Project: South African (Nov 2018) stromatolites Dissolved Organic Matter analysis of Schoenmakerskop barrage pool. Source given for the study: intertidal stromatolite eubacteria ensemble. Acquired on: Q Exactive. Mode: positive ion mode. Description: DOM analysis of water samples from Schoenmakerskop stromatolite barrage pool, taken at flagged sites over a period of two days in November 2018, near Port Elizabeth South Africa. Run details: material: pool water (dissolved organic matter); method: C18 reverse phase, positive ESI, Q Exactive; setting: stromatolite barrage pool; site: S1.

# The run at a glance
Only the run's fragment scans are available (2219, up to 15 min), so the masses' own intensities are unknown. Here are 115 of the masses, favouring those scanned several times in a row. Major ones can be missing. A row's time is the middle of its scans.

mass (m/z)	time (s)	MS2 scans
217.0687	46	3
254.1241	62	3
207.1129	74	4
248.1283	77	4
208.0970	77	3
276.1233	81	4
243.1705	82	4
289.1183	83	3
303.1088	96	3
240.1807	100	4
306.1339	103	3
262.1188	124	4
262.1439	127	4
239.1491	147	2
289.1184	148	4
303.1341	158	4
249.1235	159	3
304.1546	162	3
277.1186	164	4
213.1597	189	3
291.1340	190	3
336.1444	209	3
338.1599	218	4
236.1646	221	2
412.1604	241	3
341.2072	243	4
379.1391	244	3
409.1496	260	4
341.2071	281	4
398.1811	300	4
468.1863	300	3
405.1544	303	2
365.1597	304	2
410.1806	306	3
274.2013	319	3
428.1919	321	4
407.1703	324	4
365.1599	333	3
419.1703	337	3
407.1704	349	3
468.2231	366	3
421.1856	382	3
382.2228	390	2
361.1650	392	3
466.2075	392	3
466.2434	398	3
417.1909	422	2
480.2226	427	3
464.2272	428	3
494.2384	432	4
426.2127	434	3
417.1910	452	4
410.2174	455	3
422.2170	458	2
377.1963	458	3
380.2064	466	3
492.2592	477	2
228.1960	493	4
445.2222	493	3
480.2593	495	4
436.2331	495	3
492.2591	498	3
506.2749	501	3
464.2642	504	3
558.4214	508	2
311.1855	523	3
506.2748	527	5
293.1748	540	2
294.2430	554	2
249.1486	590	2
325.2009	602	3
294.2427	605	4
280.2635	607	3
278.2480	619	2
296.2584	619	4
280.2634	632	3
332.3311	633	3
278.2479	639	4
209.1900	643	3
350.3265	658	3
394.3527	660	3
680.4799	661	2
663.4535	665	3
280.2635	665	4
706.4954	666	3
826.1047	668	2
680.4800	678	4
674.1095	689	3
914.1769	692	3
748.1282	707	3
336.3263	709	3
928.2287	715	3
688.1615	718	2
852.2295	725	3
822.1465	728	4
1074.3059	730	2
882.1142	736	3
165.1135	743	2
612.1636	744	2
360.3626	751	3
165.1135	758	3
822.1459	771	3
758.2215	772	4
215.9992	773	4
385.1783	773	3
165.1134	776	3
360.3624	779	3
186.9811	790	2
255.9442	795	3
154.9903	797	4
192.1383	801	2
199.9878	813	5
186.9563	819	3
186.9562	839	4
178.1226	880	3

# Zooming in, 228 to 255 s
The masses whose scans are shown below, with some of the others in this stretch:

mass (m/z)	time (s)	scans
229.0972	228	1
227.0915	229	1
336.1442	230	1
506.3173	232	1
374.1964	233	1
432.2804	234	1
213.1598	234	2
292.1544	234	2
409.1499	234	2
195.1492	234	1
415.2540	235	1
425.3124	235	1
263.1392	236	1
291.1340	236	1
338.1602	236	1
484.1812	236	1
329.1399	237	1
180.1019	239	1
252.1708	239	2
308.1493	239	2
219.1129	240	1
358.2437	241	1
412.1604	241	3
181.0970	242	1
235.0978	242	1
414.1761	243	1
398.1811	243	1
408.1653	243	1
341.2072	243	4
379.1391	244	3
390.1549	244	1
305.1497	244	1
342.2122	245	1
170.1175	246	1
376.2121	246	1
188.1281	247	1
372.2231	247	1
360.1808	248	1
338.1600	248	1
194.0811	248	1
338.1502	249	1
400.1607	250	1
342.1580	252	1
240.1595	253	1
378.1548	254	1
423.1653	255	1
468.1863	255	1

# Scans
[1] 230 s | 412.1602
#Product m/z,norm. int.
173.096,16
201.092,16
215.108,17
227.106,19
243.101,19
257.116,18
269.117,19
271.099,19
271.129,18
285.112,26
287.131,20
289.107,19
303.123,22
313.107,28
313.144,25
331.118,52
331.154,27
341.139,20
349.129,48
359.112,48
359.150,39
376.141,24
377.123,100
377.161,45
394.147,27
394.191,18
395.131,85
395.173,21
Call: C19H26NO9+; most likely C19H22O9 as [M+NH4]+. No structure assigned. (p = 0.89).
Annotated peaks: 173.096 = C12H13O+ | 201.092 = C13H13O2+ | 227.106 = C15H15O2+ | 243.101 = C15H15O3+ | 257.116 = C16H17O3+ | 269.117 = C17H17O3+ | 285.112 = C17H17O4+ | 289.107 = C16H17O5+ | 303.123 = C17H19O5+ | 313.107 = C18H17O5+ | 331.118 = C18H19O6+ | 349.129 = C18H21O7+ | 359.112 = C19H19O7+ | 377.123 = C19H21O8+

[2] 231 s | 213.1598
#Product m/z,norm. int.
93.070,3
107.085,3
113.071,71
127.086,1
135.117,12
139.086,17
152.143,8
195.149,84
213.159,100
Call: Composition C11H21N2O2+; not identified further. (p = 1.00).
Annotated peaks: 113.071 = C5H9N2O+ | 135.117 = C10H15+ | 139.086 = C7H11N2O+ | 152.143 = C10H18N+ | 195.149 = C11H19N2O+ | 213.159 = precursor

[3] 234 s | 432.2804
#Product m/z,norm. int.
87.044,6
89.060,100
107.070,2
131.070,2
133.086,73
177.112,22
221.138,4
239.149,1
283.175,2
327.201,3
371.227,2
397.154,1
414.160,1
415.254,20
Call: Likely Nonaethylene glycol, OCCOCCOCCOCCOCCOCCOCCOCCOCCO (C18H38O10, [M+NH4]+). (p = 0.88). Likely class: Organooxygen compounds.
Annotated peaks: 87.044 = C4H7O2+ | 89.060 = C4H9O2+ (piece *CCOCCO) | 133.086 = C6H13O3+ (piece *CCOCCOCCO) | 177.112 = C8H17O4+ (piece *CCOCCOCCOCCO) | 415.254 = C18H39O10+
Chance of each structure for C18H38O10 [M+NH4]+: Nonaethylene glycol, OCCOCCOCCOCCOCCOCCOCCOCCOCCO, p=88% | not listed, p=12%

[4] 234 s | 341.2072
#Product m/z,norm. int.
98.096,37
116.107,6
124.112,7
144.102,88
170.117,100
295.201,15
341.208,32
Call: Perindoprilat, CCCC(NC(C)C(=O)N1C(C(=O)O)CC2CCCCC21)C(=O)O or a close isomer (C17H28N2O5, [M+H]+). (p = 0.98). Likely class: Carboxylic acids and derivatives.
Annotated peaks: 98.096 = C6H12N+ | 116.107 = C6H14NO+ | 124.112 = C8H14N+ | 144.102 = C7H14NO2+ | 170.117 = C9H16NO2+ | 295.201 = C16H27N2O3+ | 341.208 = precursor

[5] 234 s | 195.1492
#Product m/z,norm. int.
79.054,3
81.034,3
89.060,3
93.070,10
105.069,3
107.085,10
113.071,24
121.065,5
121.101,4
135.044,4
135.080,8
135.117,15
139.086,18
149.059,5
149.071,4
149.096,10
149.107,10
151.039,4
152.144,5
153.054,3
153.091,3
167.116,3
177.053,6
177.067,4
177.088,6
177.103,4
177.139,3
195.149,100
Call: Tentative composition C11H19N2O+. (p = 0.59).
Annotated peaks: 79.054 = C6H7+ | 81.034 = C5H5O+ | 93.070 = C7H9+ | 105.069 = C8H9+ | 107.085 = C8H11+ | 113.071 = C5H9N2O+ | 121.065 = C8H9O+ | 121.101 = C9H13+ | 135.080 = C9H11O+ | 135.117 = C10H15+ | 139.086 = C7H11N2O+ | 149.096 = C10H13O+ | 149.107 = C9H13N2+ | 152.144 = C10H18N+ | 177.139 = C11H17N2+ | 195.149 = precursor

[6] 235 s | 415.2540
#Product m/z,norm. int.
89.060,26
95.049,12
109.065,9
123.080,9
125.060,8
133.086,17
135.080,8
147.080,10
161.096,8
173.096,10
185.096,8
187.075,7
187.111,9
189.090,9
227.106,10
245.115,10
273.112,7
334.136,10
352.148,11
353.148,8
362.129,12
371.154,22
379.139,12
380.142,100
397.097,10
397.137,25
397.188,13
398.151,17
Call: Comes out with scan 3, and the two masses fit one molecule, C18H38O10, as [M+NH4]+ there and [M+H]+ here. That would make the ion C18H39O10+.

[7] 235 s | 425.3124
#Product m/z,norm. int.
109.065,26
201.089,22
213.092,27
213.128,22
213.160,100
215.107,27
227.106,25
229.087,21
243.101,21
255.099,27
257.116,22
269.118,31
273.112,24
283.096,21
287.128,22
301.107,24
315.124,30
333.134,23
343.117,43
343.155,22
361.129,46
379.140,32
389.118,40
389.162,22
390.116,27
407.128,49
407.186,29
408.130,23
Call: Tentative composition C22H41N4O4+. A better scan would help confirm this.

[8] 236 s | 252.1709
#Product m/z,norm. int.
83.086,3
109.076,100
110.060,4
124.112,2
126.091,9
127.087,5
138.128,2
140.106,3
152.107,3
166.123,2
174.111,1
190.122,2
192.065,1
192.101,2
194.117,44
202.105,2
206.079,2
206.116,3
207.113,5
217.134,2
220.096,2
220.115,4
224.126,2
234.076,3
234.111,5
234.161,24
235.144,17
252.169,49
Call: Tentative composition C13H22N3O2+. Another ion of the same compound would help confirm this. (p = 0.87).
Annotated peaks: 109.076 = C6H9N2+ | 110.060 = C6H8NO+ | 126.091 = C7H12NO+ | 127.087 = C6H11N2O+ | 194.117 = C11H16NO2+ | 207.113 = C11H15N2O2+ | 234.161 = C13H20N3O+ | 235.144 = C13H19N2O2+ | 252.169 = precursor

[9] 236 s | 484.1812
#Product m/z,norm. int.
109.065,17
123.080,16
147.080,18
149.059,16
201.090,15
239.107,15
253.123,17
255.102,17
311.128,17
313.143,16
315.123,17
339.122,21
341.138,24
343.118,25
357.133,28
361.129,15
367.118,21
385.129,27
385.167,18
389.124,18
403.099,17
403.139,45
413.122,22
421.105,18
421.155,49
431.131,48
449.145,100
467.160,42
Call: C22H30NO11+; most likely C22H26O11 as [M+NH4]+. No structure assigned. (p = 0.91).
Annotated peaks: 109.065 = C7H9O+ | 123.080 = C8H11O+ | 147.080 = C10H11O+ | 149.059 = C9H9O2+ | 201.090 = C13H13O2+ | 239.107 = C16H15O2+ | 253.123 = C17H17O2+ | 255.102 = C16H15O3+ | 311.128 = C19H19O4+ | 313.143 = C19H21O4+ | 315.123 = C18H19O5+ | 339.122 = C20H19O5+ | 341.138 = C20H21O5+ | 343.118 = C19H19O6+ | 357.133 = C20H21O6+ | 367.118 = C21H19O6+ | 385.129 = C21H21O7+ | 403.139 = C21H23O8+ | 413.122 = C22H21O8+ | 449.145 = C22H25O10+

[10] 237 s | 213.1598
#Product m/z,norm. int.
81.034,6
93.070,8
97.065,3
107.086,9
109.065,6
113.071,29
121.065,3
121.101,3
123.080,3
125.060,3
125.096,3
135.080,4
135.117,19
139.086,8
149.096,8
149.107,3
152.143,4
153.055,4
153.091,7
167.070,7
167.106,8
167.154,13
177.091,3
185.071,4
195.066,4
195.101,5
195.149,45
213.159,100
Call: C11H21N2O2+; most likely C11H20N2O2 as [M+H]+. No structure assigned. (p = 0.85).
Annotated peaks: 81.034 = C5H5O+ | 93.070 = C7H9+ | 97.065 = C6H9O+ | 107.086 = C8H11+ | 109.065 = C7H9O+ | 113.071 = C5H9N2O+ | 121.065 = C8H9O+ | 121.101 = C9H13+ | 123.080 = C8H11O+ | 125.060 = C7H9O2+ | 125.096 = C8H13O+ | 135.080 = C9H11O+ | 135.117 = C10H15+ | 139.086 = C7H11N2O+ | 149.096 = C10H13O+ | 149.107 = C9H13N2+ | 152.143 = C10H18N+ | 153.091 = C9H13O2+ | 167.106 = C10H15O2+ | 167.154 = C10H19N2+ | 195.149 = C11H19N2O+ | 213.159 = precursor
Chance of each structure for C11H20N2O2 [M+H]+: 4-methyl-5-(6-oxoheptyl)imidazolidin-2-one, CC(=O)CCCCCC1NC(=O)NC1C, p=12% | not listed, p=88%

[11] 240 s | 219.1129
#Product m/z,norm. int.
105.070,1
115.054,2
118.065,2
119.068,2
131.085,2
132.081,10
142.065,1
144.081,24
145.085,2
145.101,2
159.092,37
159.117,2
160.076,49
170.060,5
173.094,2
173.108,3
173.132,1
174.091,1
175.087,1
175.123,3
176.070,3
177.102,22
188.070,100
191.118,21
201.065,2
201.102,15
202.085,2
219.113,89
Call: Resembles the [M+H]+ spectrum of a known compound (O=C(O)CNCc1c[nH]c2ccccc12, m/z 205.0972); the precursor differs by +CH2. Formula C12H14N2O2, [M+H]+. The link is tentative.
Annotated peaks: 118.065 = C8H8N+ | 132.081 = C9H10N+ | 142.065 = C10H8N+ | 144.081 = C10H10N+ | 159.092 = C10H11N2+ | 160.076 = C10H10NO+ | 170.060 = C11H8NO+ | 174.091 = C11H12NO+ | 188.070 = C11H10NO2+ | 219.113 = precursor

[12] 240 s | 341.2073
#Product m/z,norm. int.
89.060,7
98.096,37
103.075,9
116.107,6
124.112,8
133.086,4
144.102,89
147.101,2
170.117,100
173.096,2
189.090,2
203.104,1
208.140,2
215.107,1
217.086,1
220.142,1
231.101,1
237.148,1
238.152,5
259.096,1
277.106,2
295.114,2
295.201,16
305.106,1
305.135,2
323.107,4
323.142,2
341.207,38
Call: Perindoprilat, CCCC(NC(C)C(=O)N1C(C(=O)O)CC2CCCCC21)C(=O)O or a close isomer (C17H28N2O5, [M+H]+). (p = 0.96). Likely class: Carboxylic acids and derivatives.
Annotated peaks: 98.096 = C6H12N+ | 103.075 = C5H11O2+ | 116.107 = C6H14NO+ | 124.112 = C8H14N+ | 144.102 = C7H14NO2+ | 170.117 = C9H16NO2+ | 295.201 = C16H27N2O3+ | 341.207 = precursor

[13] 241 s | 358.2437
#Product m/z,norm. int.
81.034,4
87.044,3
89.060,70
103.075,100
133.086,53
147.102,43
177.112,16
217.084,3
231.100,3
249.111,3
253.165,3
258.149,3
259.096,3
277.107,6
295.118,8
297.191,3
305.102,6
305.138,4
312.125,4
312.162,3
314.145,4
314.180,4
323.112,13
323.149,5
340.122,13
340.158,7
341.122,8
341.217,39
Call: [M+NH4]+ of C15H32O8; a weak lead is COCCOCCOCCOCCOCCOCCOCCO or something close to it. (p = 0.51). Likely class: Organooxygen compounds.
Annotated peaks: 89.060 = C4H9O2+ | 103.075 = C5H11O2+ | 133.086 = C6H13O3+ | 147.102 = C7H15O3+ | 177.112 = C8H17O4+ | 341.217 = C15H33O8+
Chance of each structure for C15H32O8 [M+NH4]+: COCCOCCOCCOCCOCCOCCOCCO, p=40% | not listed, p=60%

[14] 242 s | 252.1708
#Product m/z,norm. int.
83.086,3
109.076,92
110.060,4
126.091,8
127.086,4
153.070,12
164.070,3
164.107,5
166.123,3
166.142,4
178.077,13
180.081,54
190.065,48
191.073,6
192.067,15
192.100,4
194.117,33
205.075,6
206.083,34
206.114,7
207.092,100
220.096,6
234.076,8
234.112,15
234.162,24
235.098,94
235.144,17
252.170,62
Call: Losses from the precursor: NH3 to 235.144. By mass alone: 126.091 C7H12NO+, 109.076 C6H9N2+. No formula scored well. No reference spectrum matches.

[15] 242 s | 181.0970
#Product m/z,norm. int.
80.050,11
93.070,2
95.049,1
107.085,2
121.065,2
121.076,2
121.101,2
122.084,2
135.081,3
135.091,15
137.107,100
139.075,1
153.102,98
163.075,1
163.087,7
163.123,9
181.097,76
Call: Composition C9H13N2O2+; not identified further. (p = 1.00). Likely class: Diazines.
Annotated peaks: 80.050 = C5H6N+ | 135.091 = C8H11N2+ | 137.107 = C8H13N2+ | 153.102 = C8H13N2O+ | 163.087 = C9H11N2O+ | 181.097 = precursor

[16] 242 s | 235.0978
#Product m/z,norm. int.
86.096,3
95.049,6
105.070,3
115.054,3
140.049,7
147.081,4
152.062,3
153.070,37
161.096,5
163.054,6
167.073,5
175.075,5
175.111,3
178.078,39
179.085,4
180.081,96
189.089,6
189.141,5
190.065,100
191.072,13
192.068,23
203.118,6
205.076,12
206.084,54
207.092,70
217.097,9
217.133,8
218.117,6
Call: Composition C14H11N4+; not identified further.

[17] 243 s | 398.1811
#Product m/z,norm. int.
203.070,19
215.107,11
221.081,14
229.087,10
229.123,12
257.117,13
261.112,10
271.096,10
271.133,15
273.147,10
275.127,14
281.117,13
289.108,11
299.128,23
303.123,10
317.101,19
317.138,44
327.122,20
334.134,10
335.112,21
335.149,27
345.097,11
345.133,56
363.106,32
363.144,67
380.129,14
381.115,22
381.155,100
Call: C19H28NO8+; most likely C19H24O8 as [M+NH4]+. No structure assigned. (p = 0.97).
Annotated peaks: 203.070 = C12H11O3+ | 215.107 = C14H15O2+ | 221.081 = C12H13O4+ | 229.123 = C15H17O2+ | 257.117 = C16H17O3+ | 261.112 = C15H17O4+ | 271.096 = C16H15O4+ | 271.133 = C17H19O3+ | 275.127 = C16H19O4+ | 281.117 = C18H17O3+ | 289.108 = C16H17O5+ | 299.128 = C18H19O4+ | 303.123 = C17H19O5+ | 317.101 = C17H17O6+ | 317.138 = C18H21O5+ | 327.122 = C19H19O5+ | 335.112 = C17H19O7+ | 335.149 = C18H23O6+ | 345.133 = C19H21O6+ | 363.144 = C19H23O7+ | 381.155 = C19H25O8+

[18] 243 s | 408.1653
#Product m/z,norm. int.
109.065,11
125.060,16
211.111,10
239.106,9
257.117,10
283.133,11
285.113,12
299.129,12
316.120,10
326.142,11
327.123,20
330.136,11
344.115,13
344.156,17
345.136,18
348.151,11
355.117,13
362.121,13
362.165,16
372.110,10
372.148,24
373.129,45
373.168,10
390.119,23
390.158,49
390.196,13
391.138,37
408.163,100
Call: C20H26NO8+; most likely C20H22O8 as [M+NH4]+. No structure assigned. (p = 0.72).
Annotated peaks: 109.065 = C7H9O+ | 125.060 = C7H9O2+ | 211.111 = C15H15O+ | 239.106 = C16H15O2+ | 257.117 = C16H17O3+ | 283.133 = C18H19O3+ | 285.113 = C17H17O4+ | 327.123 = C19H19O5+ | 355.117 = C20H19O6+ | 373.129 = C20H21O7+ | 391.138 = C20H23O8+ | 408.163 = precursor

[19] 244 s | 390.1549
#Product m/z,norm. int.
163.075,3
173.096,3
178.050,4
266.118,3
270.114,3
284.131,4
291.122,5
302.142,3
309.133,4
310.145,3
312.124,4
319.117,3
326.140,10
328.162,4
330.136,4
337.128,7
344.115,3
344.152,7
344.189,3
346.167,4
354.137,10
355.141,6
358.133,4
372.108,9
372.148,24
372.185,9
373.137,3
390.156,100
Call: Tentative composition C20H24NO7+.

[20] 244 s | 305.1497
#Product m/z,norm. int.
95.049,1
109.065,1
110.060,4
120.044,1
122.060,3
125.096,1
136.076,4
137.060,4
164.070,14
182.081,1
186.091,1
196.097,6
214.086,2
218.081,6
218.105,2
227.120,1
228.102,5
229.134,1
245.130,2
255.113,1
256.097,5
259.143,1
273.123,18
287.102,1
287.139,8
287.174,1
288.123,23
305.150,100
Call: Composition C16H21N2O4+; not identified further. (p = 0.98).
Annotated peaks: 109.065 = C7H9O+ | 110.060 = C6H8NO+ | 120.044 = C7H6NO+ | 122.060 = C7H8NO+ | 136.076 = C8H10NO+ | 137.060 = C8H9O2+ | 164.070 = C9H10NO2+ | 182.081 = C9H12NO3+ | 196.097 = C10H14NO3+ | 214.086 = C13H12NO2+ | 218.081 = C12H12NO3+ | 228.102 = C14H14NO2+ | 229.134 = C14H17N2O+ | 256.097 = C15H14NO3+ | 259.143 = C15H19N2O2+ | 273.123 = C15H17N2O3+ | 287.139 = C16H19N2O3+ | 288.123 = C16H18NO4+ | 305.150 = precursor

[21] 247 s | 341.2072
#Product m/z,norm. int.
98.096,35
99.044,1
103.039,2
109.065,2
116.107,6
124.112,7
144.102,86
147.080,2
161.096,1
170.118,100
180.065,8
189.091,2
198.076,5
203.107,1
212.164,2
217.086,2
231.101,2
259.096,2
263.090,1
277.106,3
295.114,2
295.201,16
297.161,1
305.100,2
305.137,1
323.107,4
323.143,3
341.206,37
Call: Perindoprilat, CCCC(NC(C)C(=O)N1C(C(=O)O)CC2CCCCC21)C(=O)O or a close isomer (C17H28N2O5, [M+H]+). (p = 0.96). Likely class: Carboxylic acids and derivatives.
Annotated peaks: 98.096 = C6H12N+ | 116.107 = C6H14NO+ | 124.112 = C8H14N+ | 144.102 = C7H14NO2+ | 170.118 = C9H16NO2+ | 180.065 = C9H10NO3+ | 198.076 = C9H12NO4+ | 295.201 = C16H27N2O3+ | 341.206 = precursor

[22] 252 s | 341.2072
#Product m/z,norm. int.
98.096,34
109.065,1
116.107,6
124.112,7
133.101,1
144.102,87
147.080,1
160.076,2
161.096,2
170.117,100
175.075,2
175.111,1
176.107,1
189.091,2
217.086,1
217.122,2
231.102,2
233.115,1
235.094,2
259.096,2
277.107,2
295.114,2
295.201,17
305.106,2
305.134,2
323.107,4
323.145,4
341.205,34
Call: Perindoprilat, CCCC(NC(C)C(=O)N1C(C(=O)O)CC2CCCCC21)C(=O)O or a close isomer (C17H28N2O5, [M+H]+). (p = 0.97). Likely class: Carboxylic acids and derivatives.
Annotated peaks: 98.096 = C6H12N+ | 116.107 = C6H14NO+ | 124.112 = C8H14N+ | 144.102 = C7H14NO2+ | 170.117 = C9H16NO2+ | 295.201 = C16H27N2O3+ | 341.205 = precursor

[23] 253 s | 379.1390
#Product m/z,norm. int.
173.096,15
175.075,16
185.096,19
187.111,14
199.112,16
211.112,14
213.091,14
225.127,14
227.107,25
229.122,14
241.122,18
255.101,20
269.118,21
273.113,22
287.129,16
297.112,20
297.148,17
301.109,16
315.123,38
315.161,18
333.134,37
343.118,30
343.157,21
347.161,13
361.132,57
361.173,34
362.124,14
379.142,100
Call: Composition C19H23O8+; not identified further. (p = 0.98).
Annotated peaks: 173.096 = C12H13O+ | 175.075 = C11H11O2+ | 185.096 = C13H13O+ | 187.111 = C13H15O+ | 199.112 = C14H15O+ | 211.112 = C15H15O+ | 213.091 = C14H13O2+ | 225.127 = C16H17O+ | 227.107 = C15H15O2+ | 229.122 = C15H17O2+ | 241.122 = C16H17O2+ | 255.101 = C16H15O3+ | 269.118 = C17H17O3+ | 273.113 = C16H17O4+ | 297.112 = C18H17O4+ | 315.123 = C18H19O5+ | 333.134 = C18H21O6+ | 343.118 = C19H19O6+ | 379.142 = precursor

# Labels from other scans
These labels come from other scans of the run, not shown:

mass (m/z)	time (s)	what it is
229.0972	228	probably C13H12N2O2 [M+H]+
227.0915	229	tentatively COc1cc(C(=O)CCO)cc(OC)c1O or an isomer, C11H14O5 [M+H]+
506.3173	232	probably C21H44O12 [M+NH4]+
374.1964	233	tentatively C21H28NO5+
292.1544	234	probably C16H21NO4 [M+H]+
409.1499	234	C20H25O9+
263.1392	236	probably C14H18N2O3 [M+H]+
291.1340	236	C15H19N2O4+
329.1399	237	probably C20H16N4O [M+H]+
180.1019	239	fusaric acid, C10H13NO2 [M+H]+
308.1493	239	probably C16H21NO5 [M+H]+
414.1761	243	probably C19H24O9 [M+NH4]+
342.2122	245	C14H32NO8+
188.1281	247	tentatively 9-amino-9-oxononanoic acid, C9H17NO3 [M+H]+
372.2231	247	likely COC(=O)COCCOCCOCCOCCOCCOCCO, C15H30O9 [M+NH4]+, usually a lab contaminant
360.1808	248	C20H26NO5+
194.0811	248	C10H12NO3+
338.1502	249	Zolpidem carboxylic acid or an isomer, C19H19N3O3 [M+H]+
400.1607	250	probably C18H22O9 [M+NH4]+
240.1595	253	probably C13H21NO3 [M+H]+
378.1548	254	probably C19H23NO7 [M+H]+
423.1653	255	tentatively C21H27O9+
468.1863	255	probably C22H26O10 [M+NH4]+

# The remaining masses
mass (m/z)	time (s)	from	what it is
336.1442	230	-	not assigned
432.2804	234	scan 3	likely Nonaethylene glycol, C18H38O10 [M+NH4]+, usually a lab contaminant
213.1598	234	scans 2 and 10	probably C11H20N2O2 [M+H]+
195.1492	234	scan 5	tentatively C11H19N2O+
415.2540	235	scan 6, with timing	probably [M+H]+ of the molecule that gives 432.2804 (likely Nonaethylene glycol), usually a lab contaminant
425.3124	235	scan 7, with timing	probably [2M+H]+ of the molecule that gives 213.1598 (C11H20N2O2)
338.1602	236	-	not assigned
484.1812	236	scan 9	probably C22H26O11 [M+NH4]+
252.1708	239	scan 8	tentatively C13H22N3O2+
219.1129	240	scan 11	probably C12H14N2O2 [M+H]+
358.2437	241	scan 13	tentatively COCCOCCOCCOCCOCCOCCOCCO or an isomer, C15H32O8 [M+NH4]+, usually a lab contaminant
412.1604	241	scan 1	probably C19H22O9 [M+NH4]+
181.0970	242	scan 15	C9H13N2O2+
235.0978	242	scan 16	probably C14H11N4+
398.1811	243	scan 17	probably C19H24O8 [M+NH4]+
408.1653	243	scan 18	probably C20H22O8 [M+NH4]+
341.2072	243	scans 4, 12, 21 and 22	Perindoprilat or an isomer, C17H28N2O5 [M+H]+
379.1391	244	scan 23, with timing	probably [M+H-H2O]+ of the molecule that gives 414.1761 (C19H24O9)
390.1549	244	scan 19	tentatively C20H24NO7+
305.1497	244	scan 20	C16H21N2O4+
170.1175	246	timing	probably [M+H-H2O]+ of the molecule that gives 188.1281 (tentatively 9-amino-9-oxononanoic acid)
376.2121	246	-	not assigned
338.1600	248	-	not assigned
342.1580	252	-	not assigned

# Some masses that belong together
- At 234 s, 2 masses probably come from one molecule, likely Nonaethylene glycol (C18H38O10), usually a lab contaminant: 432.2804 [M+NH4]+ and 415.2540 [M+H]+.
- At 234 s, 2 masses probably come from one molecule, C11H20N2O2: 213.1598 [M+H]+ and 425.3124 [2M+H]+.
- At 243 s, 2 masses probably come from one molecule, C19H24O9: 414.1761 [M+NH4]+ and 379.1391 [M+H-H2O]+.
- At 247 s, 2 masses probably come from one molecule, tentatively 9-amino-9-oxononanoic acid (C9H17NO3): 188.1281 [M+H]+ and 170.1175 [M+H-H2O]+.